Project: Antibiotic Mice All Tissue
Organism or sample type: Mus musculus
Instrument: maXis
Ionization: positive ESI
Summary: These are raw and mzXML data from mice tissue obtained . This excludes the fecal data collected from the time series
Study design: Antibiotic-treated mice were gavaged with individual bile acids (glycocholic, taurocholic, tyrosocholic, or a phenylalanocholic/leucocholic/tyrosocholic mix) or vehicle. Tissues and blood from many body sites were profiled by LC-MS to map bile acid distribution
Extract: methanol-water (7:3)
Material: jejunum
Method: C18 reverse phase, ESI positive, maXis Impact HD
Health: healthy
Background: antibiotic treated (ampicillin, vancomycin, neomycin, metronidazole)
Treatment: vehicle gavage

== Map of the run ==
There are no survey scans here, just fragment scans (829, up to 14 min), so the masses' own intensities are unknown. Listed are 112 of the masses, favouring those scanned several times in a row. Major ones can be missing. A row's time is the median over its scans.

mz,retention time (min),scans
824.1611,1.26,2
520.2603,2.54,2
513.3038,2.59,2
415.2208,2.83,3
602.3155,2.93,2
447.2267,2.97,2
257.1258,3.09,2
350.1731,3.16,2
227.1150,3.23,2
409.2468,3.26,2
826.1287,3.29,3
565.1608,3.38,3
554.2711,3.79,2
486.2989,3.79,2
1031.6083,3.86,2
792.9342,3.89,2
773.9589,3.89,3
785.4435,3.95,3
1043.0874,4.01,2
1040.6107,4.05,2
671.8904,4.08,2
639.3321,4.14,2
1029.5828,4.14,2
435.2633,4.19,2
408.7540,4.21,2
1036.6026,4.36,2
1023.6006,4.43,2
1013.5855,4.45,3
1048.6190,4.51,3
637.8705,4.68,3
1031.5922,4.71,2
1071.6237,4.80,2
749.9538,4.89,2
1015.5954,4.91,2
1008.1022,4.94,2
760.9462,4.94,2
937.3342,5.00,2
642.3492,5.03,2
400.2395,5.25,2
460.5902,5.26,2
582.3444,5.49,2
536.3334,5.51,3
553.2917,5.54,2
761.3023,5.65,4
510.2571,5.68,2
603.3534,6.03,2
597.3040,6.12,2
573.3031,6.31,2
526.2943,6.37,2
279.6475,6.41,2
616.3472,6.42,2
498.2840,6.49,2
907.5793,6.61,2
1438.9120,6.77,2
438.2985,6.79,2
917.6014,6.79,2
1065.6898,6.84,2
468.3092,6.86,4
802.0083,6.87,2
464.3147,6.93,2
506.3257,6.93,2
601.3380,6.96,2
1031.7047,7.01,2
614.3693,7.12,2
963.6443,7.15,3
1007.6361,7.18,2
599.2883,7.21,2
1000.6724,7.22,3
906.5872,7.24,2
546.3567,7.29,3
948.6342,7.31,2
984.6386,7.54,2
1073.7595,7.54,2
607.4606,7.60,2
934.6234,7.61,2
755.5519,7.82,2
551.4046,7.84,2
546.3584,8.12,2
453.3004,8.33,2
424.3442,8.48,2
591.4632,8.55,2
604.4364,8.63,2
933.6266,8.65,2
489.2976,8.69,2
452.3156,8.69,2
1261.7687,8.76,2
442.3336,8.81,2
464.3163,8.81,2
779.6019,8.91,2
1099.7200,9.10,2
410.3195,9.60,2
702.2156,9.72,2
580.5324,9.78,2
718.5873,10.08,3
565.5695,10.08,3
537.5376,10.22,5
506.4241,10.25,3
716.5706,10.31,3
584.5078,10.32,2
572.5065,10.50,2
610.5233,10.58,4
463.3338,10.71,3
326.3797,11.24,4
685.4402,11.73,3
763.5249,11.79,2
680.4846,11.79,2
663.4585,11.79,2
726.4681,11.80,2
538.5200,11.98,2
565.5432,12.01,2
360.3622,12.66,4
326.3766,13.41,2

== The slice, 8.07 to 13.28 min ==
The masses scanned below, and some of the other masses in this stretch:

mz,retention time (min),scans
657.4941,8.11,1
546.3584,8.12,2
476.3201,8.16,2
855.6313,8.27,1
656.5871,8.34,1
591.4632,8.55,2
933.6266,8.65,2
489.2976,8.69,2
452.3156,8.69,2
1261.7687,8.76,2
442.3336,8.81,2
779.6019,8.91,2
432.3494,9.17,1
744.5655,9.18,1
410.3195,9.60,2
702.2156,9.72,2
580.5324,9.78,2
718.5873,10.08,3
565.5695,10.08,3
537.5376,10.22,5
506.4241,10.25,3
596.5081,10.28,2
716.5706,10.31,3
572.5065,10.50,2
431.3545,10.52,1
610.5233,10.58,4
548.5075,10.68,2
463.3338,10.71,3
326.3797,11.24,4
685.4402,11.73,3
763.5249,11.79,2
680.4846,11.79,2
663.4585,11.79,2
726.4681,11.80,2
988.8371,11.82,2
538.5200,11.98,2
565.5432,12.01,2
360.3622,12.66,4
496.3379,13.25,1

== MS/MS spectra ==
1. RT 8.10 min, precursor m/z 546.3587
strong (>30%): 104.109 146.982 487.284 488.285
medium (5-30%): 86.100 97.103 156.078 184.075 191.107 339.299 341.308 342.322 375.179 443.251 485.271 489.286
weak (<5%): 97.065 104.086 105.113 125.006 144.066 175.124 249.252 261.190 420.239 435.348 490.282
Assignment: Lipid LPC 18:0 (C26H54NO7P, [M+Na]+); chains and positions are not fixed.
Assigned peaks:
97.065: C6H9O+
97.103: C7H13+
104.109: C5H14NO+
146.982: C2H5NaO4P+
341.308: C21H41O3+
435.348: C25H48NaO4+ (CH6NO3P lost)
443.251: C21H41NaO6P+ (C5H13NO lost)
487.284: C23H45NaO7P+ (C3H9N lost)

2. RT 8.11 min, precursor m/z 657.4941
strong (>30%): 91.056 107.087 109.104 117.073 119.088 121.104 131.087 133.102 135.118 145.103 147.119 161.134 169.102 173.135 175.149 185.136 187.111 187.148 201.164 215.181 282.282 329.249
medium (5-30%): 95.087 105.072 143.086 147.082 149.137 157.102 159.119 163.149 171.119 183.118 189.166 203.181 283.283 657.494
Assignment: Composition C44H65O4+; not identified further.
Assigned peaks:
91.056: C7H7+
95.087: C7H11+
105.072: C8H9+
107.087: C8H11+
131.087: C10H11+
133.102: C10H13+
135.118: C10H15+
143.086: C11H11+
145.103: C11H13+
147.082: C10H11O+
147.119: C11H15+
157.102: C12H13+
159.119: C12H15+
161.134: C12H17+
163.149: C12H19+
169.102: C13H13+
171.119: C13H15+
175.149: C13H19+
183.118: C14H15+
187.111: C13H15O+
187.148: C14H19+
189.166: C14H21+
201.164: C15H21+
203.181: C15H23+
215.181: C16H23+
329.249: C22H33O2+
657.494: C44H65O4+ precursor

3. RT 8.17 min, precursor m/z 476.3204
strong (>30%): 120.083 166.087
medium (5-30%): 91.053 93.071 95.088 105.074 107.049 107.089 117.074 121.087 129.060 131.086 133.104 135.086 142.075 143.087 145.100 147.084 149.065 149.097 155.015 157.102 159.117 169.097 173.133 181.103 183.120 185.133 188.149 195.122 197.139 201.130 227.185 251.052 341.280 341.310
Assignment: C31H41NO3, [M+H]+: FA 22:6 amide of phenylalanine or an isomer (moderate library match).
Assigned peaks:
91.053: C7H7+
93.071: C7H9+
95.088: C7H11+
120.083: C8H10N+
131.086: C10H11+
143.087: C11H11+
145.100: C11H13+
149.097: C10H13O+
157.102: C12H13+
159.117: C12H15+
166.087: C9H12NO2+
173.133: C13H17+
181.103: C14H13+
185.133: C14H17+

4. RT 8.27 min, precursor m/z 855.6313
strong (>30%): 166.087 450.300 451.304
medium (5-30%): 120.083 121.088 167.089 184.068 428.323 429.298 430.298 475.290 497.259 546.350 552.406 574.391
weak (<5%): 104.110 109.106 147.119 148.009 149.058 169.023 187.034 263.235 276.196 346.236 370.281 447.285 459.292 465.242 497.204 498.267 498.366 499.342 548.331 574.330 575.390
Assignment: Best ion formula, uncertain: C54H83N2O6+. This ion alone may not settle the call.
Assigned peaks:
166.087: C9H12NO2+
430.298: C26H40NO4+
450.300: C29H40NO3+
475.290: C31H39O4+
499.342: C31H47O5+
552.406: C35H54NO4+
574.391: C37H52NO4+

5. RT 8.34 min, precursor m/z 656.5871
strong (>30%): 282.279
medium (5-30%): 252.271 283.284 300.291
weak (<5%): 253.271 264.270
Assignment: Best ion formula, uncertain: C39H78NO6+.
Assigned peaks:
252.271: C17H34N+
282.279: C18H36NO+
300.291: C18H38NO2+

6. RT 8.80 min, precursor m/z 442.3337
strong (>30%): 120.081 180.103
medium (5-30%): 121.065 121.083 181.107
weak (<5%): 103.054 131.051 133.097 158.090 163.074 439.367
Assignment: Ion C28H44NO3+, likely [M+H]+ of C28H43NO3; structure open. Class: Carboxylic acids and derivatives. A better scan would help confirm this.
Candidates for C28H43NO3 [M+H]+, with the chance of each:
0.11 CCCCCCCCCCCCCC=CC=CC(=O)NC(Cc1ccccc1)C(=O)OC (in silico)
0.89 other
Assigned peaks:
120.081: C8H10N+
121.065: C8H9O+
180.103: C10H14NO2+

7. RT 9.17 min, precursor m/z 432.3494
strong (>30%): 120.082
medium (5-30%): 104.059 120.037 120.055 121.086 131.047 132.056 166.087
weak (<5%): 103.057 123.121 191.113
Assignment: [M+H]+ of C27H45NO3; probably N-Stearoyl phenylalanine, CCCCCCCCCCCCCCCCCC(=O)NC(Cc1ccccc1)C(=O)O or a near isomer. Class: Carboxylic acids and derivatives.
Assigned peaks:
120.082: C8H10N+
166.087: C9H12NO2+

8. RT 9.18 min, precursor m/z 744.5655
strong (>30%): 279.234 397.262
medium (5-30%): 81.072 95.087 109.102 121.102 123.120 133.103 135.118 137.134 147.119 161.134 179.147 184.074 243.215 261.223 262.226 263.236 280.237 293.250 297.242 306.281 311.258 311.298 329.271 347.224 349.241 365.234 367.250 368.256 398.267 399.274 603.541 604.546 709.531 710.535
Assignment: Precursor loses H2O + NH3 to 709.531, C2H8NO4P to 603.541. Low-mass fragments fit 137.134 C10H17+, 135.118 C10H15+, 95.087 C7H11+. Candidate ion formulas, none certain: C41H78NO10+ 0.28.

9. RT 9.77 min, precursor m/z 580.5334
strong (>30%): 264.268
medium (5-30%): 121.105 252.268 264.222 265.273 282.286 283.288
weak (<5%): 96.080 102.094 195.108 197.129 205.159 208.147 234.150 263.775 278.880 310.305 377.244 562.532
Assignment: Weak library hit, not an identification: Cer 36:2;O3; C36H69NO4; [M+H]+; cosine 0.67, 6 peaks.

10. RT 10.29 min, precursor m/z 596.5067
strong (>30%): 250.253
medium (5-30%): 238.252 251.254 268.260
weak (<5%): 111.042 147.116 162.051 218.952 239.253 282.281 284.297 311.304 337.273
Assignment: Best ion formula, uncertain: C39H66NO3+.
Assigned peaks:
238.252: C16H32N+
250.253: C17H32N+

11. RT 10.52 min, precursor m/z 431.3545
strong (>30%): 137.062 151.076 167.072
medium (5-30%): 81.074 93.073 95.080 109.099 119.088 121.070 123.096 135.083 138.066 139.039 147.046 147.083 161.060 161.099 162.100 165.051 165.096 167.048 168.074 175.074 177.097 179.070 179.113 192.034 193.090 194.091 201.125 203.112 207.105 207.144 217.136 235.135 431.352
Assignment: Best ion formula, uncertain: C28H47O3+.
Assigned peaks:
119.088: C9H11+
135.083: C9H11O+
137.062: C8H9O2+
139.039: C7H7O3+
147.046: C9H7O2+
147.083: C10H11O+
151.076: C9H11O2+
161.060: C10H9O2+
167.072: C9H11O3+
175.074: C11H11O2+
179.070: C10H11O3+
207.105: C12H15O3+
235.135: C14H19O3+ (C14H28 lost)
431.352: C28H47O3+ precursor

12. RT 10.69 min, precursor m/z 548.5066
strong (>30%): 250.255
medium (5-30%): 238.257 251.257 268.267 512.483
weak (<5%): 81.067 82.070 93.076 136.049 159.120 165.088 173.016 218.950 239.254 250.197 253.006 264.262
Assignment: A weak lead: Cer 35:3;O2, C35H65NO3, [M+H]+.
Assigned peaks:
250.255: C17H32N+
268.267: C17H34NO+
512.483: C35H62NO+ (2 H2O lost)

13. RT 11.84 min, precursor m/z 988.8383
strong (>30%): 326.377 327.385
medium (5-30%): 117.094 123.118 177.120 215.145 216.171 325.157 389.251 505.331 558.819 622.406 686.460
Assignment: Best ion formula, uncertain: C64H110NO6+.
Assigned peaks:
123.118: C9H15+
215.145: C15H19O+
325.157: C24H21O+
326.377: C22H48N+
389.251: C27H33O2+
505.331: C33H45O4+
622.406: C38H56NO6+

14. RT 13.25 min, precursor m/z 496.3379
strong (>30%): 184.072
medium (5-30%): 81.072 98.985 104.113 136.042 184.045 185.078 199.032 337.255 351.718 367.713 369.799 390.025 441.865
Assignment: Best ion formula, uncertain: C24H51NO7P+. Class: Glycerophospholipids. A better scan would help confirm this.
Assigned peaks:
81.072: C6H9+
98.985: H4O4P+
184.072: C5H15NO4P+
337.255: C17H38O4P+ (C7H13NO3 lost)

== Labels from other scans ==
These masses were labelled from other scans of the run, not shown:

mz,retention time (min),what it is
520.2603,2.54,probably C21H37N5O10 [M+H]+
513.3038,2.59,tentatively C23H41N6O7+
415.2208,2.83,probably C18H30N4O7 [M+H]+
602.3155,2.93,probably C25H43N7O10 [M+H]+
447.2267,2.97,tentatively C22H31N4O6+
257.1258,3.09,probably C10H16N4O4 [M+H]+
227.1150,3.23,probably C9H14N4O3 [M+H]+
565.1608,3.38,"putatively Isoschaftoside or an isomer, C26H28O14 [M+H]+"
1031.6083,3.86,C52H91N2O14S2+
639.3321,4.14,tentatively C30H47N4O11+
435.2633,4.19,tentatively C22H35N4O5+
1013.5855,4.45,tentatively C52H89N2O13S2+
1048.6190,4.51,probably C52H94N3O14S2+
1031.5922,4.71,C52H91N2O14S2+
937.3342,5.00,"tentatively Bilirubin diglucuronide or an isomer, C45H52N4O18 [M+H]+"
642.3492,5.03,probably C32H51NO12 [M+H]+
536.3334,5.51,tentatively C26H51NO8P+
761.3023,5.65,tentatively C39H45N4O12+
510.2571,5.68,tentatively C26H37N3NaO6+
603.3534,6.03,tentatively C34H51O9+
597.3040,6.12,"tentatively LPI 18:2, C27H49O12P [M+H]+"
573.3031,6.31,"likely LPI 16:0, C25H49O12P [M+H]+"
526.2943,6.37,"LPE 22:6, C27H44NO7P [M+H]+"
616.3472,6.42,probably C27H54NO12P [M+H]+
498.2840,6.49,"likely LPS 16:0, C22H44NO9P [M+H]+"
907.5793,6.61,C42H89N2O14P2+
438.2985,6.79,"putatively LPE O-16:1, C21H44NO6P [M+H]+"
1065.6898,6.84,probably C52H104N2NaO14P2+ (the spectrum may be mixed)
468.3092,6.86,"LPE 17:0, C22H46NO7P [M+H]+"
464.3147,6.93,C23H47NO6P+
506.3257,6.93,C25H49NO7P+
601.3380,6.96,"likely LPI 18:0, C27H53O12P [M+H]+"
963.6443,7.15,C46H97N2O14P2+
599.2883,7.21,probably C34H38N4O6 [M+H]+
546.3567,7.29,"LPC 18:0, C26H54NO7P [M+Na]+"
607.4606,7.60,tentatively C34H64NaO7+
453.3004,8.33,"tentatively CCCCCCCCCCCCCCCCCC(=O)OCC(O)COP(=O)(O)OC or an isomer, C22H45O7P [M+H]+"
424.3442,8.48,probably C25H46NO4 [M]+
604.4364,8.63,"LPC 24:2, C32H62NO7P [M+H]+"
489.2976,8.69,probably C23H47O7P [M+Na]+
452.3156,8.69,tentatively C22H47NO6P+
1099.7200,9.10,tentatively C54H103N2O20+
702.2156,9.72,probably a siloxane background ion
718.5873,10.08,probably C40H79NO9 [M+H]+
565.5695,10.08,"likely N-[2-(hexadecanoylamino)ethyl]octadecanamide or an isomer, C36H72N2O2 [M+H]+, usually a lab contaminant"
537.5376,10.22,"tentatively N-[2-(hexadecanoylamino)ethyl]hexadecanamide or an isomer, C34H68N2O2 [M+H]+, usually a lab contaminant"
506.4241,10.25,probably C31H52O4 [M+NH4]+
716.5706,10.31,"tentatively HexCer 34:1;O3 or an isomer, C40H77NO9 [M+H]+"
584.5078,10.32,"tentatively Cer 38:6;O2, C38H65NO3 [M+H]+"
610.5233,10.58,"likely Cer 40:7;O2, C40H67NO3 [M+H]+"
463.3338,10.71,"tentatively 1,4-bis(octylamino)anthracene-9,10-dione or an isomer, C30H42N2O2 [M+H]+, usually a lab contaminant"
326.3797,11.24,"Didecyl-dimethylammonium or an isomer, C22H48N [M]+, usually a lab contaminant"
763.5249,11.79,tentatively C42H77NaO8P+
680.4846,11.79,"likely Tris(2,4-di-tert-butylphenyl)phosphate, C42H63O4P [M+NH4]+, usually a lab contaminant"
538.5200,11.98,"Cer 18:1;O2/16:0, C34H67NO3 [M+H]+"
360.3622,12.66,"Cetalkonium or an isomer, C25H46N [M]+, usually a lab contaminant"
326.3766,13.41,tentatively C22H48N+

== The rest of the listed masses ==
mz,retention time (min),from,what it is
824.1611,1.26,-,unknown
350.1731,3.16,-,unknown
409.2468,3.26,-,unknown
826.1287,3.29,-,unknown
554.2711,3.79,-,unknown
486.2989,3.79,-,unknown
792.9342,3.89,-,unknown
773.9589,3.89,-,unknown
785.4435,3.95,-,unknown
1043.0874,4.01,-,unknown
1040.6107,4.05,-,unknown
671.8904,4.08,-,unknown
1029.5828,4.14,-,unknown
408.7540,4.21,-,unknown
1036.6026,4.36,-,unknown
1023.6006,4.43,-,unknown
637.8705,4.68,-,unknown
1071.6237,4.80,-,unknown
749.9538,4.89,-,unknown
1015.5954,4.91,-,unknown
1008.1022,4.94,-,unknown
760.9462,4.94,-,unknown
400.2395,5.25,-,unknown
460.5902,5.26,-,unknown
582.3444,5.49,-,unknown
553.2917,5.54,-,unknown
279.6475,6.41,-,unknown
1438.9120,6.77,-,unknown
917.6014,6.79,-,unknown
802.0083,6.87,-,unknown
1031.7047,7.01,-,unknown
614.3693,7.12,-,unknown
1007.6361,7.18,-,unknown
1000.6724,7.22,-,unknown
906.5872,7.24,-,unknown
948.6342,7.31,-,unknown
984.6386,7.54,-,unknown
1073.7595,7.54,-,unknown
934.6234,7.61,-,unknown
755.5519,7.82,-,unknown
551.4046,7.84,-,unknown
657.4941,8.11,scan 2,C44H65O4+
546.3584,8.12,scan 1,"LPC 18:0, C26H54NO7P [M+Na]+"
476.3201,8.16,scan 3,"tentatively FA 22:6 amide of phenylalanine or an isomer, C31H41NO3 [M+H]+"
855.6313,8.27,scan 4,tentatively C54H83N2O6+
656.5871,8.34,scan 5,tentatively C39H78NO6+
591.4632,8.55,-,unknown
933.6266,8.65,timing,probably [2M+H]+ of the molecule that gives 489.2976 (C23H47O7P)
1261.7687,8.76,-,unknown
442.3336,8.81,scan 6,probably C28H43NO3 [M+H]+
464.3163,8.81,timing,probably [M+Na]+ of the molecule that gives 442.3336 (C28H43NO3)
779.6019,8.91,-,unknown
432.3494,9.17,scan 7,"likely N-Stearoyl phenylalanine or an isomer, C27H45NO3 [M+H]+"
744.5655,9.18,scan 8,unknown
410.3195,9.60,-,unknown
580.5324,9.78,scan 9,unknown
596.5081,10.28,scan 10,tentatively C39H66NO3+
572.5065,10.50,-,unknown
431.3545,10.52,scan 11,tentatively C28H47O3+
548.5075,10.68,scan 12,"tentatively Cer 35:3;O2, C35H65NO3 [M+H]+"
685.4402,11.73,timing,"probably [M+Na]+ of the molecule that gives 680.4846 (likely Tris(2,4-di-tert-butylphenyl)phosphate), usually a lab contaminant"
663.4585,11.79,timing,"probably [M+H]+ of the molecule that gives 680.4846 (likely Tris(2,4-di-tert-butylphenyl)phosphate), usually a lab contaminant"
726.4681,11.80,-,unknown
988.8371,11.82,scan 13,tentatively C64H110NO6+
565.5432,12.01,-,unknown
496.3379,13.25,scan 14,tentatively C24H51NO7P+

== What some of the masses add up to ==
- At 8.69 min, 2 masses probably come from one molecule, C23H47O7P: 489.2976 [M+Na]+ and 933.6266 [2M+H]+.
- At 8.81 min, 2 masses probably come from one molecule, C28H43NO3: 442.3336 [M+H]+ and 464.3163 [M+Na]+.
- At 11.79 min, 3 masses probably come from one molecule, likely Tris(2,4-di-tert-butylphenyl)phosphate (C42H63O4P), usually a lab contaminant: 680.4846 [M+NH4]+, 663.4585 [M+H]+ and 685.4402 [M+Na]+.